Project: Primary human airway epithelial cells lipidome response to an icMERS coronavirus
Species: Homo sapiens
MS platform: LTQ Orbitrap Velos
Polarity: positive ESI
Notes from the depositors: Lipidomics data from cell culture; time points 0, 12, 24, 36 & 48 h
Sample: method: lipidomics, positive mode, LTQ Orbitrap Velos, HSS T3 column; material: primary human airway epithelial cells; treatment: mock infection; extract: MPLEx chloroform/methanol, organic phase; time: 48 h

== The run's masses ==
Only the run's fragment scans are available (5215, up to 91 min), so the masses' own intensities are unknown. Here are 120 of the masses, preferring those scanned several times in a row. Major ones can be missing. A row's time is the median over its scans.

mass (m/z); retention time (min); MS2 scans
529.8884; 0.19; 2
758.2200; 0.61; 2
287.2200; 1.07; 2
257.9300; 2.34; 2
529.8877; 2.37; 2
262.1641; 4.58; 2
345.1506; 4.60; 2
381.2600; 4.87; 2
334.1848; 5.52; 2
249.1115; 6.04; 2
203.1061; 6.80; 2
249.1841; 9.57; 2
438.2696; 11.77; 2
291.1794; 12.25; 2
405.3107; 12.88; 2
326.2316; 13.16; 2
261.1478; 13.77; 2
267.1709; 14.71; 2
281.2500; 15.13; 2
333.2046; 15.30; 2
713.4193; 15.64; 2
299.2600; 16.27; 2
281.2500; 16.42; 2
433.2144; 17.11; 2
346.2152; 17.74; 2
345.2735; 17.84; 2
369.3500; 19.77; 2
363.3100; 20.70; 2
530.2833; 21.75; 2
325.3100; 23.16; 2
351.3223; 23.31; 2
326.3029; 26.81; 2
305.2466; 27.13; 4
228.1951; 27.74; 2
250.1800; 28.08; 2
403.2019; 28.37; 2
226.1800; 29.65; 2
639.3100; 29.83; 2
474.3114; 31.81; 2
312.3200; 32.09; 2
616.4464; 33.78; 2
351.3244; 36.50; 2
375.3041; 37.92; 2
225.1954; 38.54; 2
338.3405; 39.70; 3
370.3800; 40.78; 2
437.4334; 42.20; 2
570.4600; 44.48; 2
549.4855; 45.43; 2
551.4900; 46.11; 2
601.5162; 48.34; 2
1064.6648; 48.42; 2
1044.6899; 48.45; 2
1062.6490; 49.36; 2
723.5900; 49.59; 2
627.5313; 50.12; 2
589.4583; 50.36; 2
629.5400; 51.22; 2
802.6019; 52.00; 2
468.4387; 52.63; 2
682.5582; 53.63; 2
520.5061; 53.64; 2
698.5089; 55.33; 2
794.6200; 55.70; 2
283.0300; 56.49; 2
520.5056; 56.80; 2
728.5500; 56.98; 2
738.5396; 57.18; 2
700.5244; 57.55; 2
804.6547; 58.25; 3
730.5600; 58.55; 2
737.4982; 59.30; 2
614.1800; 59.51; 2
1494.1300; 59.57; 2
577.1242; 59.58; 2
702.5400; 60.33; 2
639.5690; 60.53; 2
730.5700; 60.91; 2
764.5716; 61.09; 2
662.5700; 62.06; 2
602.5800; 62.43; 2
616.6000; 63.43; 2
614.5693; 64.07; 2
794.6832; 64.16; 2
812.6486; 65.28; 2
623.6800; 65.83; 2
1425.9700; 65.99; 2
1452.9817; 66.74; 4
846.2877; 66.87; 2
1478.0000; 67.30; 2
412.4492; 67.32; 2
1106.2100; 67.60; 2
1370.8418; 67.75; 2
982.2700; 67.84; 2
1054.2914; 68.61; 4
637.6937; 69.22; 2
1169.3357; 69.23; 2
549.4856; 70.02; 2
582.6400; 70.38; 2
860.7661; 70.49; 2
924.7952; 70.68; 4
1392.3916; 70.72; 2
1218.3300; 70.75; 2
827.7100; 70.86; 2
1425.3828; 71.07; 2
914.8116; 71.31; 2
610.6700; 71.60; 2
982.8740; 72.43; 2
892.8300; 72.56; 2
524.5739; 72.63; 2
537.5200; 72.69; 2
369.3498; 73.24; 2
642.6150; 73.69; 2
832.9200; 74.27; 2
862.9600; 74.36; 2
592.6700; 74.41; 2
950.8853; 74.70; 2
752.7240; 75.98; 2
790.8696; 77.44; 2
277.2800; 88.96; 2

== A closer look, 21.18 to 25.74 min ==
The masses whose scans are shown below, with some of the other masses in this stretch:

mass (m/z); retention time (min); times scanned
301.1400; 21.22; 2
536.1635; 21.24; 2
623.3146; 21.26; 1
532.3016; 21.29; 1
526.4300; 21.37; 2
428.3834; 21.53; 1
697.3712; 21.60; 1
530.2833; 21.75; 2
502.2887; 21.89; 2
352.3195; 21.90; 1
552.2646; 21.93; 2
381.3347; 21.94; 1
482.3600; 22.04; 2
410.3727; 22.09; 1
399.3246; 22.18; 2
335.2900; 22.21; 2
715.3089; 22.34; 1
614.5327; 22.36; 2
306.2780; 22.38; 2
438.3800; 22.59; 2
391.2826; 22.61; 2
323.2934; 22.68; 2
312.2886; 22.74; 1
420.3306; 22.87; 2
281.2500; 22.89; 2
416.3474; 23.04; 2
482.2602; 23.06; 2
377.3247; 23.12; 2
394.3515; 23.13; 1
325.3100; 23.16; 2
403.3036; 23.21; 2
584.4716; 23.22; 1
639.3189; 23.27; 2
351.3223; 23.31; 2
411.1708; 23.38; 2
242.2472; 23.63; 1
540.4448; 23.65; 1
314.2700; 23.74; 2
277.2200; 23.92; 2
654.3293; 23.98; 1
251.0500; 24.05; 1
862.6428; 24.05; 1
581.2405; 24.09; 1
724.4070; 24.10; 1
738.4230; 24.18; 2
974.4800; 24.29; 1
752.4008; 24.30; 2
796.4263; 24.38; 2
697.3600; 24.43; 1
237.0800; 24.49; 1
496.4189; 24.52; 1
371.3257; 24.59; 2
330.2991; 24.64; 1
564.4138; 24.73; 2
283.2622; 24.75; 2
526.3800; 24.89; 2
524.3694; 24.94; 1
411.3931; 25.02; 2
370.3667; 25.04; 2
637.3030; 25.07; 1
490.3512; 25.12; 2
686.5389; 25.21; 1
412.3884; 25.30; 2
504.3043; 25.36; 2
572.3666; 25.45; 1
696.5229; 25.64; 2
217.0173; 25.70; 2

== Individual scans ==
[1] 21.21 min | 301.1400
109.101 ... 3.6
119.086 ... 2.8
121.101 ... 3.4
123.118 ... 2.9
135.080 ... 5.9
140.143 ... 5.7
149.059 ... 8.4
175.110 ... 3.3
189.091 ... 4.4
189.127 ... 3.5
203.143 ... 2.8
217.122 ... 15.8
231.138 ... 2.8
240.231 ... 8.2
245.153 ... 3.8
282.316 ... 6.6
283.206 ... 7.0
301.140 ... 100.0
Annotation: Best ion formula, uncertain: C16H22NaO4+. A better scan would help confirm this.
Peak formulas, by exact mass:
  301.140 precursor
  231.138 C15H19O2+ loss of CH3NaO2
  217.122 C14H17O2+ loss of C2H5NaO2
  203.143 C14H19O+ loss of C2H3NaO3
  189.127 C13H17O+ loss of C3H5NaO3
  189.091 C12H13O2+ loss of C4H9NaO2
  149.059 C9H9O2+ loss of C7H13NaO2
  135.080 C9H11O+ loss of C7H11NaO3
  123.118 C9H15+ loss of C7H7NaO4
  121.101 C9H13+ loss of C7H9NaO4
  119.086 C9H11+ loss of C7H11NaO4
  109.101 C8H13+ loss of C8H9NaO4

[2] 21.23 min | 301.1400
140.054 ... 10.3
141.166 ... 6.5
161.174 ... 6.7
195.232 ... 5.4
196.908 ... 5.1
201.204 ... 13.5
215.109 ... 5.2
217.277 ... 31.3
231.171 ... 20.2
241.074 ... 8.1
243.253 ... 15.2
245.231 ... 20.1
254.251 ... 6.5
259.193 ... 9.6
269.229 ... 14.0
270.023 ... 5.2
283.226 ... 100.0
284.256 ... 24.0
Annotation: Best ion formula, uncertain: C16H22NaO4+. A better scan would help confirm this. Some main peaks are unassigned, so the spectrum may be mixed.

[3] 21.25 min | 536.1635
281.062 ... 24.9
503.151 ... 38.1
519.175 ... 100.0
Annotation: Likely siloxane background ion. A better scan would help confirm this.

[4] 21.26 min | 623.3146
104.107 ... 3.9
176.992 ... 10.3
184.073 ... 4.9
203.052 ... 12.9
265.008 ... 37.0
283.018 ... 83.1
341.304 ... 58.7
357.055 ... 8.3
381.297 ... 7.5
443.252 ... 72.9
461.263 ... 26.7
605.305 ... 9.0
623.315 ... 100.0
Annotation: Likely the lipid LPI 18:0 (C27H53O12P, [M+Na]+).
Peak formulas, by exact mass:
  623.315 precursor
  605.305 C27H51NaO11P+ loss of H2O
  461.263 C21H43NaO7P+ loss of C6H10O5
  443.252 C21H41NaO6P+ loss of C6H12O6
  381.297 C21H42NaO4+
  357.055 C9H19NaO11P+
  341.304 C21H41O3+
  283.018 C6H13NaO9P+
  265.008 C6H11NaO8P+
  203.052 C6H12NaO6+
  176.992 C3H7NaO5P+

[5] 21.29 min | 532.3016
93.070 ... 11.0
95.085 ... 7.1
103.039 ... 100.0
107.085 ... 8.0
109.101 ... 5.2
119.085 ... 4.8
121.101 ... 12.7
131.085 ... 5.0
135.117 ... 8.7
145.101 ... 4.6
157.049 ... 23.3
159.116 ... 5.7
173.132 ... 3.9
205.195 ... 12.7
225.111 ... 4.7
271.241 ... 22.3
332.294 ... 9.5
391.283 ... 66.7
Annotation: Best ion formula, uncertain: C26H47NO8P+. Likely class: Glycerophospholipids.
Peak formulas, by exact mass:
  391.283 C24H39O4+ loss of C2H8NO4P
  332.294 C22H38NO+
  271.241 C20H31+
  225.111 C12H17O4+
  205.195 C15H25+
  159.116 C12H15+
  157.049 C7H9O4+
  145.101 C11H13+
  135.117 C10H15+
  131.085 C10H11+
  121.101 C9H13+
  119.085 C9H11+
  109.101 C8H13+
  107.085 C8H11+
  103.039 C4H7O3+
  95.085 C7H11+
  93.070 C7H9+

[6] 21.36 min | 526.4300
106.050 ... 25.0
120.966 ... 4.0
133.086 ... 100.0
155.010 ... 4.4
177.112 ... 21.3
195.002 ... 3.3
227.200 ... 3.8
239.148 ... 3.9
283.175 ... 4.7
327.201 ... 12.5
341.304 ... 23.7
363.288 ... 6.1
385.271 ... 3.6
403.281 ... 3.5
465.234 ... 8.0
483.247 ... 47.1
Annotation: Small ions: 133.086 C6H13O3+, 106.050 C3H8NO3+. Possible markers: 133.086 (polyethylene glycol unit).

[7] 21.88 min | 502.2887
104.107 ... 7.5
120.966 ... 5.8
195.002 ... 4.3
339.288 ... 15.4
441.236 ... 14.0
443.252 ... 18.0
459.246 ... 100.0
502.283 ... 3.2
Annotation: Likely the lipid LPE 18:1 (C23H46NO7P, [M+Na]+).
Peak formulas, by exact mass:
  459.246 C21H41NaO7P+ loss of C2H5N
  443.252 C21H41NaO6P+ loss of C2H5NO
  441.236 C21H39NaO6P+ loss of C2H7NO
  339.288 C21H39O3+ loss of C2H7NNaO4P
  195.002 C3H9NaO6P+
  104.107 C5H14NO+

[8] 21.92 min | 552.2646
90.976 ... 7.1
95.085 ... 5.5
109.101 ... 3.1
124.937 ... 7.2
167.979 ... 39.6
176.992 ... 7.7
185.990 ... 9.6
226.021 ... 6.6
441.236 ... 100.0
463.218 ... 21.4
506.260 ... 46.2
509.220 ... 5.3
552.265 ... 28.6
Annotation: Losses from the precursor: CH2O2 to 506.260. Small ions: 95.085 C7H11+.

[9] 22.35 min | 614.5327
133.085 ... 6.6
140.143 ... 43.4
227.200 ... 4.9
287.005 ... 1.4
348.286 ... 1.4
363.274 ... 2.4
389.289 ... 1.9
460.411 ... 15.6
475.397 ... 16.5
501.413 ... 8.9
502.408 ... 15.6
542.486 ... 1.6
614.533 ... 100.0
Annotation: Candidate ion formulas, none certain: C36H72NO6+ 0.81. Under C36H72NO6+: assigned ions: 502.408 C28H56NO6+, 501.413 C29H57O6+, 475.397 C27H55O6+, 389.289 C21H41O6+, 363.274 C19H39O6+, 227.200 C14H27O2+.

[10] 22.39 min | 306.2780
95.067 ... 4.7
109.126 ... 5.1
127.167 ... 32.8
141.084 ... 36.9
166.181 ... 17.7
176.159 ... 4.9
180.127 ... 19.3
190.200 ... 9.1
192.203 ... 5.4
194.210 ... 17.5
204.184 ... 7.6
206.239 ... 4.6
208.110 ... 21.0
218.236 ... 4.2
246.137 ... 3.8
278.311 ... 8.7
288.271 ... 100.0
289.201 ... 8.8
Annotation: Best ion formula, uncertain: C20H36NO+. Some main peaks are unassigned, so the spectrum may be mixed.

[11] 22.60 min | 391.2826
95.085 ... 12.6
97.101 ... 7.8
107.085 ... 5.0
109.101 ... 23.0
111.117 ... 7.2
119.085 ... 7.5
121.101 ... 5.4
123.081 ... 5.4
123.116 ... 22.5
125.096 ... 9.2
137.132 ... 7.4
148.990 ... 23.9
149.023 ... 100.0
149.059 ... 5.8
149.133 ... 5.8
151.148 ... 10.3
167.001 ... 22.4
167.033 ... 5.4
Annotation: C24H39O4+; most likely C24H38O4 as [M+H]+. No structure assigned.
Peak formulas, by exact mass:
  167.033 C8H7O4+
  151.148 C11H19+
  149.133 C11H17+
  149.059 C9H9O2+
  149.023 C8H5O3+
  137.132 C10H17+
  125.096 C8H13O+
  123.116 C9H15+
  123.081 C8H11O+
  121.101 C9H13+
  119.085 C9H11+
  111.117 C8H15+
  109.101 C8H13+
  107.085 C8H11+
  97.101 C7H13+
  95.085 C7H11+

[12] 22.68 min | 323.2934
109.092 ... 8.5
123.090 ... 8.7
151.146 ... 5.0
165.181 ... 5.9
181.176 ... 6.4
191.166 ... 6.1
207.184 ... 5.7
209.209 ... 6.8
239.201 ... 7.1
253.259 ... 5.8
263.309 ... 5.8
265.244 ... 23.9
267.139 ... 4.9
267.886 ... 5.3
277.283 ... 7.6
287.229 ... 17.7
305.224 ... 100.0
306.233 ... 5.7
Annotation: Ion formula C21H39O2+; adduct and structure open. A better scan would help confirm this. Some main peaks are unassigned, so the spectrum may be mixed.

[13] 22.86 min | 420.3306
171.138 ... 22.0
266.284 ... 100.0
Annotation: Best ion formula, uncertain: C22H46NO6+.
Peak formulas, by exact mass:
  266.284 C18H36N+ loss of C4H10O6
  171.138 C10H19O2+

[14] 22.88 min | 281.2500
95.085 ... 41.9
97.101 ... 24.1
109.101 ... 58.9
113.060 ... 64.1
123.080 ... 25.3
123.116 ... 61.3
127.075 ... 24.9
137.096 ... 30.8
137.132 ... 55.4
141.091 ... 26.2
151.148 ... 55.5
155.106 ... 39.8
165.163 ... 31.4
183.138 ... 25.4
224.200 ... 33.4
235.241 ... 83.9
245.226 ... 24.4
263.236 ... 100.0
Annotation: No confident match or formula.

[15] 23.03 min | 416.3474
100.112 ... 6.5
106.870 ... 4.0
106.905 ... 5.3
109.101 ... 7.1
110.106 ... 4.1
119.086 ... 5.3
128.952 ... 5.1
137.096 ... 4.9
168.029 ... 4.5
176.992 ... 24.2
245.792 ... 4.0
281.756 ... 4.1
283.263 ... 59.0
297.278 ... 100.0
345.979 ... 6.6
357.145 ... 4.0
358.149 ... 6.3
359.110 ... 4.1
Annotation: Candidate ion formulas, none certain: C22H46N3O4+ 0.09. Small ions: 109.101 C8H13+, 100.112 C6H14N+.

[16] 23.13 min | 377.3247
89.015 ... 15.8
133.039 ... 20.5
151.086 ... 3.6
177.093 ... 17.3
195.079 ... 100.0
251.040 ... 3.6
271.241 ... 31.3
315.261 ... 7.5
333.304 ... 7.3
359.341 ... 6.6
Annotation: Ion formula C21H45O5+; adduct and structure open. A better scan would help confirm this.

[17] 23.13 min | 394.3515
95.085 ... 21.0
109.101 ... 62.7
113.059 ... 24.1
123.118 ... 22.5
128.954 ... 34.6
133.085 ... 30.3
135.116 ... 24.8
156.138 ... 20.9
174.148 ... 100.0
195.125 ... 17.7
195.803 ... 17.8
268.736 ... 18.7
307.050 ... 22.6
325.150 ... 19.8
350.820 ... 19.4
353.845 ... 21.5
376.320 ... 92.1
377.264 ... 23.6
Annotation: Best ion formula, uncertain: C21H48NO5+. Another ion of the same compound would help confirm this.

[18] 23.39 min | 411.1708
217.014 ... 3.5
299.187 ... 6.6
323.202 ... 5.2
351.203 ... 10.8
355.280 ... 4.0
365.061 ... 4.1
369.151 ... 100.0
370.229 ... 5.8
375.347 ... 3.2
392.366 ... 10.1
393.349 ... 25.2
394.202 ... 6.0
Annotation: Best ion formula, uncertain: C24H28O4P+. A better scan would help confirm this. Some main peaks are unassigned, so the spectrum may be mixed.

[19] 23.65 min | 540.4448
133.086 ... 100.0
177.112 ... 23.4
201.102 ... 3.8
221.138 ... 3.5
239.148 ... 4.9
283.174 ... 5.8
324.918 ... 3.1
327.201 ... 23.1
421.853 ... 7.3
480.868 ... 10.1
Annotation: C28H62NO8+; most likely C28H58O8 as [M+NH4]+. No structure assigned. Likely class: Organooxygen compounds.
Possible structures for C28H58O8 [M+NH4]+ (probability):
  0.31 CCCCCCCCCCCCCCOCCOCCOCCOCCOCCOCCOCCO
  0.03 CCCCCCCCCCCCC(C)OCCOCCOCCOCCOCCOCCOCCO (in silico)
  0.66 other
Peak formulas, by exact mass:
  327.201 C14H31O8+
  283.174 C12H27O7+
  239.148 C10H23O6+

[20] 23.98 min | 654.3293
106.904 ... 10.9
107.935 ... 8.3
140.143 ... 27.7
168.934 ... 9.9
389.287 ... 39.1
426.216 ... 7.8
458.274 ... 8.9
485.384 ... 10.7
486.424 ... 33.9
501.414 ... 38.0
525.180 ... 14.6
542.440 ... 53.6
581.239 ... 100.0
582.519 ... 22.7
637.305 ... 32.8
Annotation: Best ion formula, uncertain: C33H54NO8P2+. This spectrum alone may not be enough to confirm it.

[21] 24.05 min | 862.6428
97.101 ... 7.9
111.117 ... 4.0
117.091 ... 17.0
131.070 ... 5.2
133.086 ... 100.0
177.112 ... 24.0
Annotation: C43H92NO15+; most likely C43H88O15 as [M+NH4]+. No structure assigned. Likely class: Organooxygen compounds.
Possible structures for C43H88O15 [M+NH4]+ (probability):
  0.43 CCCCCCCCCCCCCCCOCCOCCOCCOCCOCCOCCOCCOCCOCCOCCOCCOCCOCCOCCO
  0.57 other
Peak formulas, by exact mass:
  177.112 C8H17O4+
  133.086 C6H13O3+
  131.070 C6H11O3+
  117.091 C6H13O2+
  111.117 C8H15+
  97.101 C7H13+

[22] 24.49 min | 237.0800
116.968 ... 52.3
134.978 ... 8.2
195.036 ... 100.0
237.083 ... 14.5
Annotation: Likely inorganic or metal-containing ion.

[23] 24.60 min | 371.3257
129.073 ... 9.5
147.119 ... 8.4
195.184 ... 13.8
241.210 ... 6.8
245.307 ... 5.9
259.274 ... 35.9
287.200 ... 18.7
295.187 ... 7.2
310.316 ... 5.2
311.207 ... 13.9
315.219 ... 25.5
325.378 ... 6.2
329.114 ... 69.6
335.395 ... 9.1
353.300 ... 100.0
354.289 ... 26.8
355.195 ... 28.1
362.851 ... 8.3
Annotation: Best ion formula, uncertain: C21H43N2O3+. Another ion of the same compound would help confirm this. Some main peaks are unassigned, so the spectrum may be mixed.

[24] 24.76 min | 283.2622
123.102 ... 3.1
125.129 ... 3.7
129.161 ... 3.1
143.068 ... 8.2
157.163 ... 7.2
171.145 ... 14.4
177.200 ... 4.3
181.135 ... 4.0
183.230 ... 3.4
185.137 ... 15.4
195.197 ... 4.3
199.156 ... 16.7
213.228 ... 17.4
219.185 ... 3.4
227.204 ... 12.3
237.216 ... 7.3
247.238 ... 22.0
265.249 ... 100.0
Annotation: Ion formula C18H35O2+; adduct and structure open.

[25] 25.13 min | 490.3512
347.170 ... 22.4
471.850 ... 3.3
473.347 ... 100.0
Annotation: Candidate ion formulas, none certain: C29H48NO5+ 0.58. If right, neutral C29H47NO5, [M+H]+.

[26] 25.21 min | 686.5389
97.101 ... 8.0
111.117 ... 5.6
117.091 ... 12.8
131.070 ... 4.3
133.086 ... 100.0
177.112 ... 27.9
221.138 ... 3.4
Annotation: [M+NH4]+ of C35H72O11; a weak lead is CCCCCCCCCCCCCCCOCCOCCOCCOCCOCCOCCOCCOCCOCCOCCO or something close to it. Likely class: Organooxygen compounds.
Peak formulas, by exact mass:
  177.112 C8H17O4+
  133.086 C6H13O3+
  131.070 C6H11O3+
  117.091 C6H13O2+
  111.117 C8H15+
  97.101 C7H13+

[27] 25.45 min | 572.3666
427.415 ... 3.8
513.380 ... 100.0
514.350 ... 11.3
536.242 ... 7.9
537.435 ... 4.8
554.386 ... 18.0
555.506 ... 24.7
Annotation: Best ion formula, uncertain: C28H56NNaO7P+.

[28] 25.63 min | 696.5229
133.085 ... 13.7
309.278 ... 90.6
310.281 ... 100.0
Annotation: Ion formula C36H74NO11+; adduct and structure open. Likely class: Fatty Acyls.
Peak formulas, by exact mass:
  309.278 C20H37O2+
  133.085 C6H13O3+

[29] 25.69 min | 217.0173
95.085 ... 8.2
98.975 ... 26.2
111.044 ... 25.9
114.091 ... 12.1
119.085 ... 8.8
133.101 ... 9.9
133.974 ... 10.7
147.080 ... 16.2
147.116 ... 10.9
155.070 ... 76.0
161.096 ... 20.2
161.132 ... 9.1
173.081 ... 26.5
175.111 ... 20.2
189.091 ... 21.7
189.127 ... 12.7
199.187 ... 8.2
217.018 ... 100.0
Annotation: Small ions: 111.044 C6H7O2+.

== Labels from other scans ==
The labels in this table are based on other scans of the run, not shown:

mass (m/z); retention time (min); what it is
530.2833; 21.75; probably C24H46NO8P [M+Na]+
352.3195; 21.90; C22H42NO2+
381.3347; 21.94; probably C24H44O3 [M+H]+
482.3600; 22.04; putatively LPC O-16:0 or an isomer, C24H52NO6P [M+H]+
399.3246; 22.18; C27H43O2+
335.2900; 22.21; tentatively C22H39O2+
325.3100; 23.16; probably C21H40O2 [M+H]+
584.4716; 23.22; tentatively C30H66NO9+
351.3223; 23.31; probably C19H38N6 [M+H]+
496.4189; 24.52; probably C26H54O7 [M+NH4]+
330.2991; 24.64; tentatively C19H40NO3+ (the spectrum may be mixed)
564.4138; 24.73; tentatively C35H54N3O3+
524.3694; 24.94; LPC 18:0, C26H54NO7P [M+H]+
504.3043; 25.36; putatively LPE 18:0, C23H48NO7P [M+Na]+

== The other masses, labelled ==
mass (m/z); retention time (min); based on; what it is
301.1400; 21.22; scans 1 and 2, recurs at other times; tentatively C16H22NaO4+ (perhaps background, or a peak's tail)
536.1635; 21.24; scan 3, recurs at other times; probably a siloxane background ion (perhaps background, or a peak's tail)
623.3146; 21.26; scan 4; likely LPI 18:0, C27H53O12P [M+Na]+
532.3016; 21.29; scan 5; tentatively C26H47NO8P+
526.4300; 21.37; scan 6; unknown
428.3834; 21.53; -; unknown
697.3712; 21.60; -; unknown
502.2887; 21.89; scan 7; likely LPE 18:1, C23H46NO7P [M+Na]+
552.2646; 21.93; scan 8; unknown
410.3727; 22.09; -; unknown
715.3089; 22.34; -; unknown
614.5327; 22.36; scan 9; unknown
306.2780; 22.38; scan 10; tentatively C20H36NO+ (the spectrum may be mixed)
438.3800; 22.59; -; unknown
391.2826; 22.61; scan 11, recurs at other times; probably C24H38O4 [M+H]+ (perhaps background, or a peak's tail)
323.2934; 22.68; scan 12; probably C21H39O2+ (the spectrum may be mixed)
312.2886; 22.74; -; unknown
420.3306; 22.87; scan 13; tentatively C22H46NO6+
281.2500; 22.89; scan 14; unknown
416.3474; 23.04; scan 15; unknown
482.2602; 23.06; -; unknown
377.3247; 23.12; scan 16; probably C21H45O5+
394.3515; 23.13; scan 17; tentatively C21H48NO5+
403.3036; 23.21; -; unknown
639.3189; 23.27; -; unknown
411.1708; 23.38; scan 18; tentatively C24H28O4P+ (the spectrum may be mixed)
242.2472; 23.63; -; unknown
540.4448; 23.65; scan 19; probably C28H58O8 [M+NH4]+
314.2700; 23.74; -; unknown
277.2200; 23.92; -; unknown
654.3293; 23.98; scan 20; tentatively C33H54NO8P2+
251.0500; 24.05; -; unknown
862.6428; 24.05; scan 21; probably C43H88O15 [M+NH4]+
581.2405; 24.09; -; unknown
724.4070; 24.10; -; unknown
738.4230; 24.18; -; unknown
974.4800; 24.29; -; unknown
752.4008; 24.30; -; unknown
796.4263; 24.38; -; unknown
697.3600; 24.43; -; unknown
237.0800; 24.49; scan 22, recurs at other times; probably an inorganic or metal-containing ion (perhaps background, or a peak's tail)
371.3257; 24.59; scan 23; tentatively C21H43N2O3+ (the spectrum may be mixed)
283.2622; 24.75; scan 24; probably C18H35O2+
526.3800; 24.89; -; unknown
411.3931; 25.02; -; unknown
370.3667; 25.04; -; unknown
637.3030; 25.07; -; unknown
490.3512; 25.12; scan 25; unknown
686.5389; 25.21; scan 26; tentatively CCCCCCCCCCCCCCCOCCOCCOCCOCCOCCOCCOCCOCCOCCOCCO or an isomer, C35H72O11 [M+NH4]+, usually a lab contaminant
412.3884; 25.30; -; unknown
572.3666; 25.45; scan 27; tentatively C28H56NNaO7P+
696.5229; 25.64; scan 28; C36H74NO11+
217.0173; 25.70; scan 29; unknown